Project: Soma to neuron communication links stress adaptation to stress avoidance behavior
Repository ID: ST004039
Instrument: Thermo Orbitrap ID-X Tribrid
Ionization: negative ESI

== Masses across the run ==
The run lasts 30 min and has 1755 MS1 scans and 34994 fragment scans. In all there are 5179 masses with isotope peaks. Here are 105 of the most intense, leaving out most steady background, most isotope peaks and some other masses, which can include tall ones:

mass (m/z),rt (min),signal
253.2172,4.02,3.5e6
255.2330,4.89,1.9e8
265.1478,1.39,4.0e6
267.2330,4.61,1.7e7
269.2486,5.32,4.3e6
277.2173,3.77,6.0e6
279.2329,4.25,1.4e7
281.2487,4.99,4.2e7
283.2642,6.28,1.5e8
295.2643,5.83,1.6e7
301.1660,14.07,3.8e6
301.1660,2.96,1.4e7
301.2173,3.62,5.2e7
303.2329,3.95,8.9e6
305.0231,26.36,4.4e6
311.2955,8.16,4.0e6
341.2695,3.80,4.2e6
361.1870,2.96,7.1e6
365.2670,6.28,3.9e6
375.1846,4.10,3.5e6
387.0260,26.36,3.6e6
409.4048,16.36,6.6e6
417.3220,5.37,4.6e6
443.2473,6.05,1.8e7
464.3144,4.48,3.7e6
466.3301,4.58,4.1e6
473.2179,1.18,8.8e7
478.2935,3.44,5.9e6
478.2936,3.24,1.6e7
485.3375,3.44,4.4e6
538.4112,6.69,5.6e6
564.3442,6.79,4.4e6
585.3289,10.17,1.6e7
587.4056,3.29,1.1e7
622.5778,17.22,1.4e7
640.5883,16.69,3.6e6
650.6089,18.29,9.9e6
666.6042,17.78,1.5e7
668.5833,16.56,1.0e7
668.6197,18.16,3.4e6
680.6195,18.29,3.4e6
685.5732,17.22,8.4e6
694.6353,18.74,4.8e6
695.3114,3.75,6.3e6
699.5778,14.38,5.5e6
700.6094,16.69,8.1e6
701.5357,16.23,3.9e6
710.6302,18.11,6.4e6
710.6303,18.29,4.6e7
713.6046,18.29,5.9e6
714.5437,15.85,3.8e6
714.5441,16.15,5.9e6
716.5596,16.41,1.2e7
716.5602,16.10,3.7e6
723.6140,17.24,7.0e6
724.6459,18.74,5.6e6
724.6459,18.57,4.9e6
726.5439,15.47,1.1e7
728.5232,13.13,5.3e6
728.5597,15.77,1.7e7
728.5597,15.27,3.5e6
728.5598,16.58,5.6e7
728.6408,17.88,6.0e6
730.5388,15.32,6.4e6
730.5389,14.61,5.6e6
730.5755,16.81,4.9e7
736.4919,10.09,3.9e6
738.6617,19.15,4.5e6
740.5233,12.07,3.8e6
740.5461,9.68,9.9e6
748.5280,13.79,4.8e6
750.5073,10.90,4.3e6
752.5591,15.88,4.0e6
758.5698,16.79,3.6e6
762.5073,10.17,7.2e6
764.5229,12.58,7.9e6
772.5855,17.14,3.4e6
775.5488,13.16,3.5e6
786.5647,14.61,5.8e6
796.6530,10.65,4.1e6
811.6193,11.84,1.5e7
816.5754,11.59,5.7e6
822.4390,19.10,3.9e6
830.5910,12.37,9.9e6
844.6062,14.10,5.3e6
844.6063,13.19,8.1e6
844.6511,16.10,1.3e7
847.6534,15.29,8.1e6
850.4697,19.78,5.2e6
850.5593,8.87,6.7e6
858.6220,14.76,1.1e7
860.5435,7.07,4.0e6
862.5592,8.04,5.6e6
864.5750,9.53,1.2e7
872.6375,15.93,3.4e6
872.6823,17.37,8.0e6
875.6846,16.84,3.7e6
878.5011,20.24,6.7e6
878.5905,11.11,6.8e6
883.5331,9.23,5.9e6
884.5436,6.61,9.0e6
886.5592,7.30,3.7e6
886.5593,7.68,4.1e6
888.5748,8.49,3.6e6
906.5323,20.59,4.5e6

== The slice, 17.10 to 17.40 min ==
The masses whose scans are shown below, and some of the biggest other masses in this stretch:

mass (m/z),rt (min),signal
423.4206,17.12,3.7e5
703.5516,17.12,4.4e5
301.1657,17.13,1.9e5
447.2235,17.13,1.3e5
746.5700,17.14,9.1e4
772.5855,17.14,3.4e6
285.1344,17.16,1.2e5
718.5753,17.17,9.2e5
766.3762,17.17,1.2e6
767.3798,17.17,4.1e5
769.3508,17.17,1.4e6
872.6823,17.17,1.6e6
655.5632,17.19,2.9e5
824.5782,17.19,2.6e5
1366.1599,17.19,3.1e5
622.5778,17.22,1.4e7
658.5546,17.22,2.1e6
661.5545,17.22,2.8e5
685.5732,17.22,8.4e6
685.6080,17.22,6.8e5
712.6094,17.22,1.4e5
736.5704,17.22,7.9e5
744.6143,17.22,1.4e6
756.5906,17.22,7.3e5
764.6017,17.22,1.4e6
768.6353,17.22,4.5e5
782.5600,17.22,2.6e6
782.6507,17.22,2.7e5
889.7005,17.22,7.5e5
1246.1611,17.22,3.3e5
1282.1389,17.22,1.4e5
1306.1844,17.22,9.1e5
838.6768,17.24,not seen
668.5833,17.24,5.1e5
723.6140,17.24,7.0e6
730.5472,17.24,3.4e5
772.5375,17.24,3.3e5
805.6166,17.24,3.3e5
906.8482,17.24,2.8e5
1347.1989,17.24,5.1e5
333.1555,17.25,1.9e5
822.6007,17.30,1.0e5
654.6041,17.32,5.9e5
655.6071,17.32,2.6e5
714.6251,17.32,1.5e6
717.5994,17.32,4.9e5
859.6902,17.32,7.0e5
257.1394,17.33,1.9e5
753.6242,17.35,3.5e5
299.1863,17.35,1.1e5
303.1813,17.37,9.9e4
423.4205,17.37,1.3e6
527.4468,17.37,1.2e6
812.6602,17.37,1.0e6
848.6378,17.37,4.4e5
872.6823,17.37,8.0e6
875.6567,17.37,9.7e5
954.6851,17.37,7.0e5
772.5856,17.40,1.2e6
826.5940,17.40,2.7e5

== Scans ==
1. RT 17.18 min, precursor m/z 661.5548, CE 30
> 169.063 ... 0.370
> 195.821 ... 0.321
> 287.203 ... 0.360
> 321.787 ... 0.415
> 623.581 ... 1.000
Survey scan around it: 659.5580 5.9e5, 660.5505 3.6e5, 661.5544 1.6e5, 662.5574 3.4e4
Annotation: Reads as inorganic or metal-containing ion.

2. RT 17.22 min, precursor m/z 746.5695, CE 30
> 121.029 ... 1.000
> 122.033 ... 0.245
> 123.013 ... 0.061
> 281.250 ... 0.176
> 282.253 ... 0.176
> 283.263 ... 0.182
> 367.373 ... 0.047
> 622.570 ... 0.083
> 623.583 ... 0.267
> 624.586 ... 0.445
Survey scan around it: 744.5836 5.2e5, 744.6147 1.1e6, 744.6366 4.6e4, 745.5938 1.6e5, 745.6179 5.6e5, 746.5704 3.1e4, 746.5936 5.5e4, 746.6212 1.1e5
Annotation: A weak lead: PE 36:0, C41H82NO8P, [M-H]-. The spectrum may be mixed.

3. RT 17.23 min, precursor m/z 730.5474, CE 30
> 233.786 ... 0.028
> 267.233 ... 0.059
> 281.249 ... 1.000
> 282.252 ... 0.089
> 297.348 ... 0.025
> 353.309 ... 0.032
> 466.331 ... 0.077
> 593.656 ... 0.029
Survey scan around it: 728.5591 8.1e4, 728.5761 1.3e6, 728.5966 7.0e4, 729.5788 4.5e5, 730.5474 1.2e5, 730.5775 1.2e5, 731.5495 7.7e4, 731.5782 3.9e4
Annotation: Tentative formulas, best first: C40H76NO10-, score 0.80. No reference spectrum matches. The spectrum may be mixed.

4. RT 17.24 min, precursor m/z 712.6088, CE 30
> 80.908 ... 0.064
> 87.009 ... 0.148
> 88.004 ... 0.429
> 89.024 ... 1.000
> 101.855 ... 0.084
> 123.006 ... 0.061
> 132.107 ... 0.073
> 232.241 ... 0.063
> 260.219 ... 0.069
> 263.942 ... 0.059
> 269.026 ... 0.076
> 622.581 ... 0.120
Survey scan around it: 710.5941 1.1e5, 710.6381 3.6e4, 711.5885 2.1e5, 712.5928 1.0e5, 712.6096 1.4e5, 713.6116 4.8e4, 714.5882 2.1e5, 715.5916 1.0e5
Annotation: Tentative formulas, best first: C42H82NO7-, score 0.89. Top candidate: [M+CH3COO]- of C40H79NO5. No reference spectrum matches.

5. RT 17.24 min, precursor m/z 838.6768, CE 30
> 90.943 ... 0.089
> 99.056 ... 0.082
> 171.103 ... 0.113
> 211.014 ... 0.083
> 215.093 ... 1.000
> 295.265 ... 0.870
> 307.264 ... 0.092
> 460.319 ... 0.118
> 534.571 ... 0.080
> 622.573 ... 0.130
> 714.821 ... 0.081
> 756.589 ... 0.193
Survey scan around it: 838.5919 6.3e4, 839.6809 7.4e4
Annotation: No confident formula. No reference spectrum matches.

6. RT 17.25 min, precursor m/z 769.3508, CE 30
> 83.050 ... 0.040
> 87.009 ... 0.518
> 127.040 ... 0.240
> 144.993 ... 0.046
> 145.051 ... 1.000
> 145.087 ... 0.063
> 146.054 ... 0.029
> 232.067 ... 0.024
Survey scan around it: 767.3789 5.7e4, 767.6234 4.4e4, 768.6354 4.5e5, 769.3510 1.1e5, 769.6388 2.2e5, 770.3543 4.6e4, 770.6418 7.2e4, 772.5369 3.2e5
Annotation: No confident formula. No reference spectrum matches. The spectrum may be mixed.

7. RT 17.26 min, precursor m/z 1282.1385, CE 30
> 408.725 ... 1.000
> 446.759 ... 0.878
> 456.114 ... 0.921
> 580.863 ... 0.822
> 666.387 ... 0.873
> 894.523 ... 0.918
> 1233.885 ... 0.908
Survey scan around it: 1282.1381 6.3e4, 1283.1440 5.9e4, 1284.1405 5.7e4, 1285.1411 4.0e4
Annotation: Tentative composition C78H154ClN2O8-. This ion alone may not settle the call. Some main peaks are unassigned, so the spectrum may be mixed.

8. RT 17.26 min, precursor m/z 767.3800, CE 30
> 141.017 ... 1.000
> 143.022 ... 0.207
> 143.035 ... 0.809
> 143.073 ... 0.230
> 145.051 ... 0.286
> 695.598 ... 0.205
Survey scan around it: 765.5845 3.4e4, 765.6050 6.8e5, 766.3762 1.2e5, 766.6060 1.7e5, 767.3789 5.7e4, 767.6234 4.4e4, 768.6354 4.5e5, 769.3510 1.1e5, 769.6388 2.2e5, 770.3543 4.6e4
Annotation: No confident formula. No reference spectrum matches. The spectrum may be mixed.

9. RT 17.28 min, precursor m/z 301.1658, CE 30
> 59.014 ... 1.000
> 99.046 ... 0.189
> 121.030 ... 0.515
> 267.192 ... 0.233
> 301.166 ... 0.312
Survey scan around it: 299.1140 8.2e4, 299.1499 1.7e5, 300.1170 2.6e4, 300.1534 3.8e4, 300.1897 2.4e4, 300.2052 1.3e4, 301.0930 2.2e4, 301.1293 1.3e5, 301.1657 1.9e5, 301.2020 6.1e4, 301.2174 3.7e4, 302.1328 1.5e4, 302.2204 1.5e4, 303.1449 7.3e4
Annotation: Tentative composition C15H25O6-. The spectrum may be mixed.

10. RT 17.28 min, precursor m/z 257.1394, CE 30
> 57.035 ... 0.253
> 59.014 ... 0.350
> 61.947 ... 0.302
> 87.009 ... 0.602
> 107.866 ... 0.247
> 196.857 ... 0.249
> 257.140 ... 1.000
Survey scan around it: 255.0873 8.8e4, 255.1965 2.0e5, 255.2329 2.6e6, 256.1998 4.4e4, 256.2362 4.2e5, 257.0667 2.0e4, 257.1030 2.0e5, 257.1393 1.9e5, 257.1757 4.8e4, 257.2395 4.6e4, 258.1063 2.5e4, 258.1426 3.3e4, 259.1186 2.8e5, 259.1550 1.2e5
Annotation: Tentative composition C13H21O5-. The spectrum may be mixed.

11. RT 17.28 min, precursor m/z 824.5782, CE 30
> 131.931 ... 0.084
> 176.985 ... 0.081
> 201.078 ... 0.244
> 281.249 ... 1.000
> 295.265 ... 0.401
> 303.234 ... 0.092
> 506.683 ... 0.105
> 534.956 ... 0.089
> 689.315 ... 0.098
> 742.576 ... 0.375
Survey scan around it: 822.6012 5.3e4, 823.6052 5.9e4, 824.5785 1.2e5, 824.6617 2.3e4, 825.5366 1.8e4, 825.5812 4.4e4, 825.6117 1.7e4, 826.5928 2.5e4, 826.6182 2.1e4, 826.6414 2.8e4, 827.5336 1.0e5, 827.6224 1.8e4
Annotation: Likely the lipid PE O-38:2 (C43H84NO7P, [M-H+HCOONa]-). This ion alone may not settle the call.

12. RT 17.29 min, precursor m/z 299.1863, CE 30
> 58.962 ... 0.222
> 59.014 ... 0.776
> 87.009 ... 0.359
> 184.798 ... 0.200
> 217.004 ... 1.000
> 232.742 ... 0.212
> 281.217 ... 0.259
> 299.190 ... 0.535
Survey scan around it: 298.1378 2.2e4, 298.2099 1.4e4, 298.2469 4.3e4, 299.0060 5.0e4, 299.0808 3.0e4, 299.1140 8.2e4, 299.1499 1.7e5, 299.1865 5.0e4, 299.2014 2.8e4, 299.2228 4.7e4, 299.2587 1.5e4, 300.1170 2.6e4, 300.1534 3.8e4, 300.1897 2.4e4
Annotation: No confident formula. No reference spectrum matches. The spectrum may be mixed.

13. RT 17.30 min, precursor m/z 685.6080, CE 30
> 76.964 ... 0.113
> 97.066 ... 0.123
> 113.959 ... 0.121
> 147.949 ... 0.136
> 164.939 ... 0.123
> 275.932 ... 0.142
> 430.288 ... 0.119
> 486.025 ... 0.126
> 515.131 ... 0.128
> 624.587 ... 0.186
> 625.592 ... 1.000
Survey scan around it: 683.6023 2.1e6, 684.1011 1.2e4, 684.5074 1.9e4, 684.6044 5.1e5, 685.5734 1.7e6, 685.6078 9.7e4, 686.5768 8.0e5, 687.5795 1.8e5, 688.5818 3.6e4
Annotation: Reads as inorganic or metal-containing ion. The spectrum may be mixed.

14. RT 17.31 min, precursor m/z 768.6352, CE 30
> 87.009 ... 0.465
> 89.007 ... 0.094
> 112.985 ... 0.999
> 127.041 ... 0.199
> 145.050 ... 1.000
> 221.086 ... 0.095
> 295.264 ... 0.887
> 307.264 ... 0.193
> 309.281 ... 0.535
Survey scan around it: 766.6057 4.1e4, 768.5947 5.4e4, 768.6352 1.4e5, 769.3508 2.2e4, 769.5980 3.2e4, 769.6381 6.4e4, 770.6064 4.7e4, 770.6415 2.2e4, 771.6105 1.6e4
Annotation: No confident formula. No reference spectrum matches.

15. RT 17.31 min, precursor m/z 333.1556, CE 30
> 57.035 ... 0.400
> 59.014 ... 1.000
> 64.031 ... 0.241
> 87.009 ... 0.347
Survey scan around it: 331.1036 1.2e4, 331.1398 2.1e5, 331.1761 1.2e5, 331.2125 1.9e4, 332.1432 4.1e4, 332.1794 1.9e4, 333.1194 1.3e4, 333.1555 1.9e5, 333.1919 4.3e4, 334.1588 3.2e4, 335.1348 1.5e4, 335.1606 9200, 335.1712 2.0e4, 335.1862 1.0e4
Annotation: Tentative composition C15H25O8-.

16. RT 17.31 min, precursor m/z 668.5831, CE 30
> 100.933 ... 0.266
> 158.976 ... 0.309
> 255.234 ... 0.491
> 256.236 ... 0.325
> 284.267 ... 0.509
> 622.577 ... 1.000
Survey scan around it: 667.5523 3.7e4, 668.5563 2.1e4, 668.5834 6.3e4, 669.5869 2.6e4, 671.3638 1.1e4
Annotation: Mass differences fit CH2O2 to 622.577. Tentative composition C40H78NO6-.

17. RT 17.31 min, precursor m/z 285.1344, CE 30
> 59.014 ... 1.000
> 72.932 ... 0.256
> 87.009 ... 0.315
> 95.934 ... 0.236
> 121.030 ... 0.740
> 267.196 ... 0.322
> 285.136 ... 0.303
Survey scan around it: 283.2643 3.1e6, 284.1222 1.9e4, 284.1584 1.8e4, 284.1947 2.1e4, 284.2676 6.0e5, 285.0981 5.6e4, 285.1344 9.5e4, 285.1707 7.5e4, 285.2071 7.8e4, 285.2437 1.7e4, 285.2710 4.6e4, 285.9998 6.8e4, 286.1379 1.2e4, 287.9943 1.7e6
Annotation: Tentative composition C14H21O6-. The spectrum may be mixed.

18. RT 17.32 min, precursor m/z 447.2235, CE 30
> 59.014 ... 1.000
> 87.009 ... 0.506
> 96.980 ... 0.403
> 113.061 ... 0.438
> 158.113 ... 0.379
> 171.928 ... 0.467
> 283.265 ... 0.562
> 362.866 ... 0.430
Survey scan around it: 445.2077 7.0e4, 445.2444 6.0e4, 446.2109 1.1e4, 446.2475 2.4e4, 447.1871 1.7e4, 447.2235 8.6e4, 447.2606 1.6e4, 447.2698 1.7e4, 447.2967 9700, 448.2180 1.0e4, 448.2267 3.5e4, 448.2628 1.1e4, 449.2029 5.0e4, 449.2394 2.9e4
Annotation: Tentative composition C21H35O10-.

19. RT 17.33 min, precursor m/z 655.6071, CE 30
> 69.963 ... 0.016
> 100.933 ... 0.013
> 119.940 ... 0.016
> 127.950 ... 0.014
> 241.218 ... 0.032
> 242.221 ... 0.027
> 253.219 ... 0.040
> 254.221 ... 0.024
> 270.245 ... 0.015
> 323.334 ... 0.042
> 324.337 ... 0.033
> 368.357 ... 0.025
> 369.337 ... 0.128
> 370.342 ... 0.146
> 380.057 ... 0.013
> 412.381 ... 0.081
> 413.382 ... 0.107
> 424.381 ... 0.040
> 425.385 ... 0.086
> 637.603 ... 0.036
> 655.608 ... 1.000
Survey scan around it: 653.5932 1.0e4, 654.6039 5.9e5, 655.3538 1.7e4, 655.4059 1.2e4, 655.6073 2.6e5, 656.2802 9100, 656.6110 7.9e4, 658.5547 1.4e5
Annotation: Composition C40H80NO5-; not identified further. What was isolated is the M+1 isotope of that ion.

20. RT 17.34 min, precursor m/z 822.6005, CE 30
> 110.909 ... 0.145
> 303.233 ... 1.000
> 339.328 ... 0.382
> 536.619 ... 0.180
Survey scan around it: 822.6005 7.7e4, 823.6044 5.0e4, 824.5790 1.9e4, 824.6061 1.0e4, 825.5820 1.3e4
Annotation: Likely formula C47H86NO8P ([M-H]-, ion C47H85NO8P-).

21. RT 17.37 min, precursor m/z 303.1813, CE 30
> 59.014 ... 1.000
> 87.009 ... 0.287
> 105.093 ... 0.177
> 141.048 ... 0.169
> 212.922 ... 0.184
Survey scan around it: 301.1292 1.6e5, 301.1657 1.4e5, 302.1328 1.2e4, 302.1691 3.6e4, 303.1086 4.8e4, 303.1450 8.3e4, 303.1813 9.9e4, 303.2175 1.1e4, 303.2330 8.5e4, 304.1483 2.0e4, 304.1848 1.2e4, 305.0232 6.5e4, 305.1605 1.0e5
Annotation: Tentative composition C15H27O6-. The spectrum may be mixed.

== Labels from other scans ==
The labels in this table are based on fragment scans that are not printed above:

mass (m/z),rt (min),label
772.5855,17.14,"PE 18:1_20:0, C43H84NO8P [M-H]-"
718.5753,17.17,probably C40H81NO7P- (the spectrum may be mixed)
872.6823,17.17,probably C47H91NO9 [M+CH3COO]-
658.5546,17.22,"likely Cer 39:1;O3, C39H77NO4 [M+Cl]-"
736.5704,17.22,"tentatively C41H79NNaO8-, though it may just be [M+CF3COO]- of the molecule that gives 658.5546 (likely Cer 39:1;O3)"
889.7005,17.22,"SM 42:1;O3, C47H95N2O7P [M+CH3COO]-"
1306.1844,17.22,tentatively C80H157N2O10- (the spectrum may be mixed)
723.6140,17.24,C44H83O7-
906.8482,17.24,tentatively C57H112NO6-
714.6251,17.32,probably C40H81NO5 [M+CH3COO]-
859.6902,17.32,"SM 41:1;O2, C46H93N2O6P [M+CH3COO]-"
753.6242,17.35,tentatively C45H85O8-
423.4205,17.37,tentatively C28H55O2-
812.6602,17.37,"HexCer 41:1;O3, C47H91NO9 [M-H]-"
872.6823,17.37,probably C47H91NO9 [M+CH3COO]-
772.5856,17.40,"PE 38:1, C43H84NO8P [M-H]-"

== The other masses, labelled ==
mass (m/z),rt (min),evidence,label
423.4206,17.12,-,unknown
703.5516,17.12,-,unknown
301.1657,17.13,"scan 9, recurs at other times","tentatively C15H25O6- (the spectrum may be mixed) (perhaps background, or a peak's tail)"
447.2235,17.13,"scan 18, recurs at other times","tentatively C21H35O10- (perhaps background, or a peak's tail)"
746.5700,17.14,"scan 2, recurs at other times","tentatively PE 36:0, C41H82NO8P [M-H]- (the spectrum may be mixed) (perhaps background, or a peak's tail)"
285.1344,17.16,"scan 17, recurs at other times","tentatively C14H21O6- (the spectrum may be mixed) (perhaps background, or a peak's tail)"
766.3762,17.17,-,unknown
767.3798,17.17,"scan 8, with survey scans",probably an isotope peak of 766.3762
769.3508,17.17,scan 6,unknown
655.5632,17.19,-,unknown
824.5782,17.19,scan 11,"likely PE O-38:2, C43H84NO7P [M-H+HCOONa]-"
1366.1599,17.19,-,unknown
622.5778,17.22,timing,probably [M-H]- of the molecule that gives 658.5546 (likely Cer 39:1;O3)
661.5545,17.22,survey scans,probably an isotope peak of 658.5546
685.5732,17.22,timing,probably [M+NO3]- of the molecule that gives 658.5546 (likely Cer 39:1;O3)
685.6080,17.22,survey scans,probably an isotope peak of 682.5990
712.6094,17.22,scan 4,unknown
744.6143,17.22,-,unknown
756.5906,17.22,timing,probably [M-H]- of the molecule that gives 824.5782 (likely PE O-38:2)
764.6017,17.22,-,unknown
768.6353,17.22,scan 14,unknown
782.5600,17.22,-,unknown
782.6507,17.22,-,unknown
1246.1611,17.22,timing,probably [2M-H]- of the molecule that gives 658.5546 (likely Cer 39:1;O3)
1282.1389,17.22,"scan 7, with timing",probably [M+Cl]- of the molecule that gives 1306.1844 (tentatively C78H154N2O8)
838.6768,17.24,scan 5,unknown
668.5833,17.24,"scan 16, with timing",probably [M+HCOO]- of the molecule that gives 658.5546 (likely Cer 39:1;O3)
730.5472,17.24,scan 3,unknown
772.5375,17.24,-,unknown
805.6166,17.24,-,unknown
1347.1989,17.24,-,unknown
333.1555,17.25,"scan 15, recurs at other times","tentatively C15H25O8- (perhaps background, or a peak's tail)"
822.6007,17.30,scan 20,probably C47H86NO8P [M-H]-
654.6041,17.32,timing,probably [M-H]- of the molecule that gives 714.6251 (C40H81NO5)
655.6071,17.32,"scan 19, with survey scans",probably an isotope peak of 654.6041
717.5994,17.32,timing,probably [M+NO3]- of the molecule that gives 714.6251 (C40H81NO5)
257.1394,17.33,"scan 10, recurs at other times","tentatively C13H21O5- (the spectrum may be mixed) (perhaps background, or a peak's tail)"
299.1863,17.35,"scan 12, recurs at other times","unknown (perhaps background, or a peak's tail)"
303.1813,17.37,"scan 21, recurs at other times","tentatively C15H27O6- (the spectrum may be mixed) (perhaps background, or a peak's tail)"
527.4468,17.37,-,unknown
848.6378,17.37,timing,probably [M+Cl]- of the molecule that gives 812.6602 (HexCer 41:1;O3)
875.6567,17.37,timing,probably [M+NO3]- of the molecule that gives 812.6602 (HexCer 41:1;O3)
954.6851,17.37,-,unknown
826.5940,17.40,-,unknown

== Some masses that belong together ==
- At 17.19 min, 2 masses probably come from one molecule, likely PE O-38:2 (C43H84NO7P): 824.5782 [M-H+HCOONa]- and 756.5906 [M-H]-.
- At 17.22 min, 5 masses probably come from one molecule, likely Cer 39:1;O3 (C39H77NO4): 658.5546 [M+Cl]-, 622.5778 [M-H]-, 668.5833 [M+HCOO]-, 685.5732 [M+NO3]- and 1246.1611 [2M-H]-.
- At 17.22 min, 2 masses probably come from one molecule, C78H154N2O8: 1306.1844 [M+CH3COO]- and 1282.1389 [M+Cl]-.
- At 17.32 min, 3 masses probably come from one molecule, C40H81NO5: 714.6251 [M+CH3COO]-, 654.6041 [M-H]- and 717.5994 [M+NO3]-.
- At 17.37 min, 3 masses probably come from one molecule, HexCer 41:1;O3 (C47H91NO9): 812.6602 [M-H]-, 848.6378 [M+Cl]- and 875.6567 [M+NO3]-.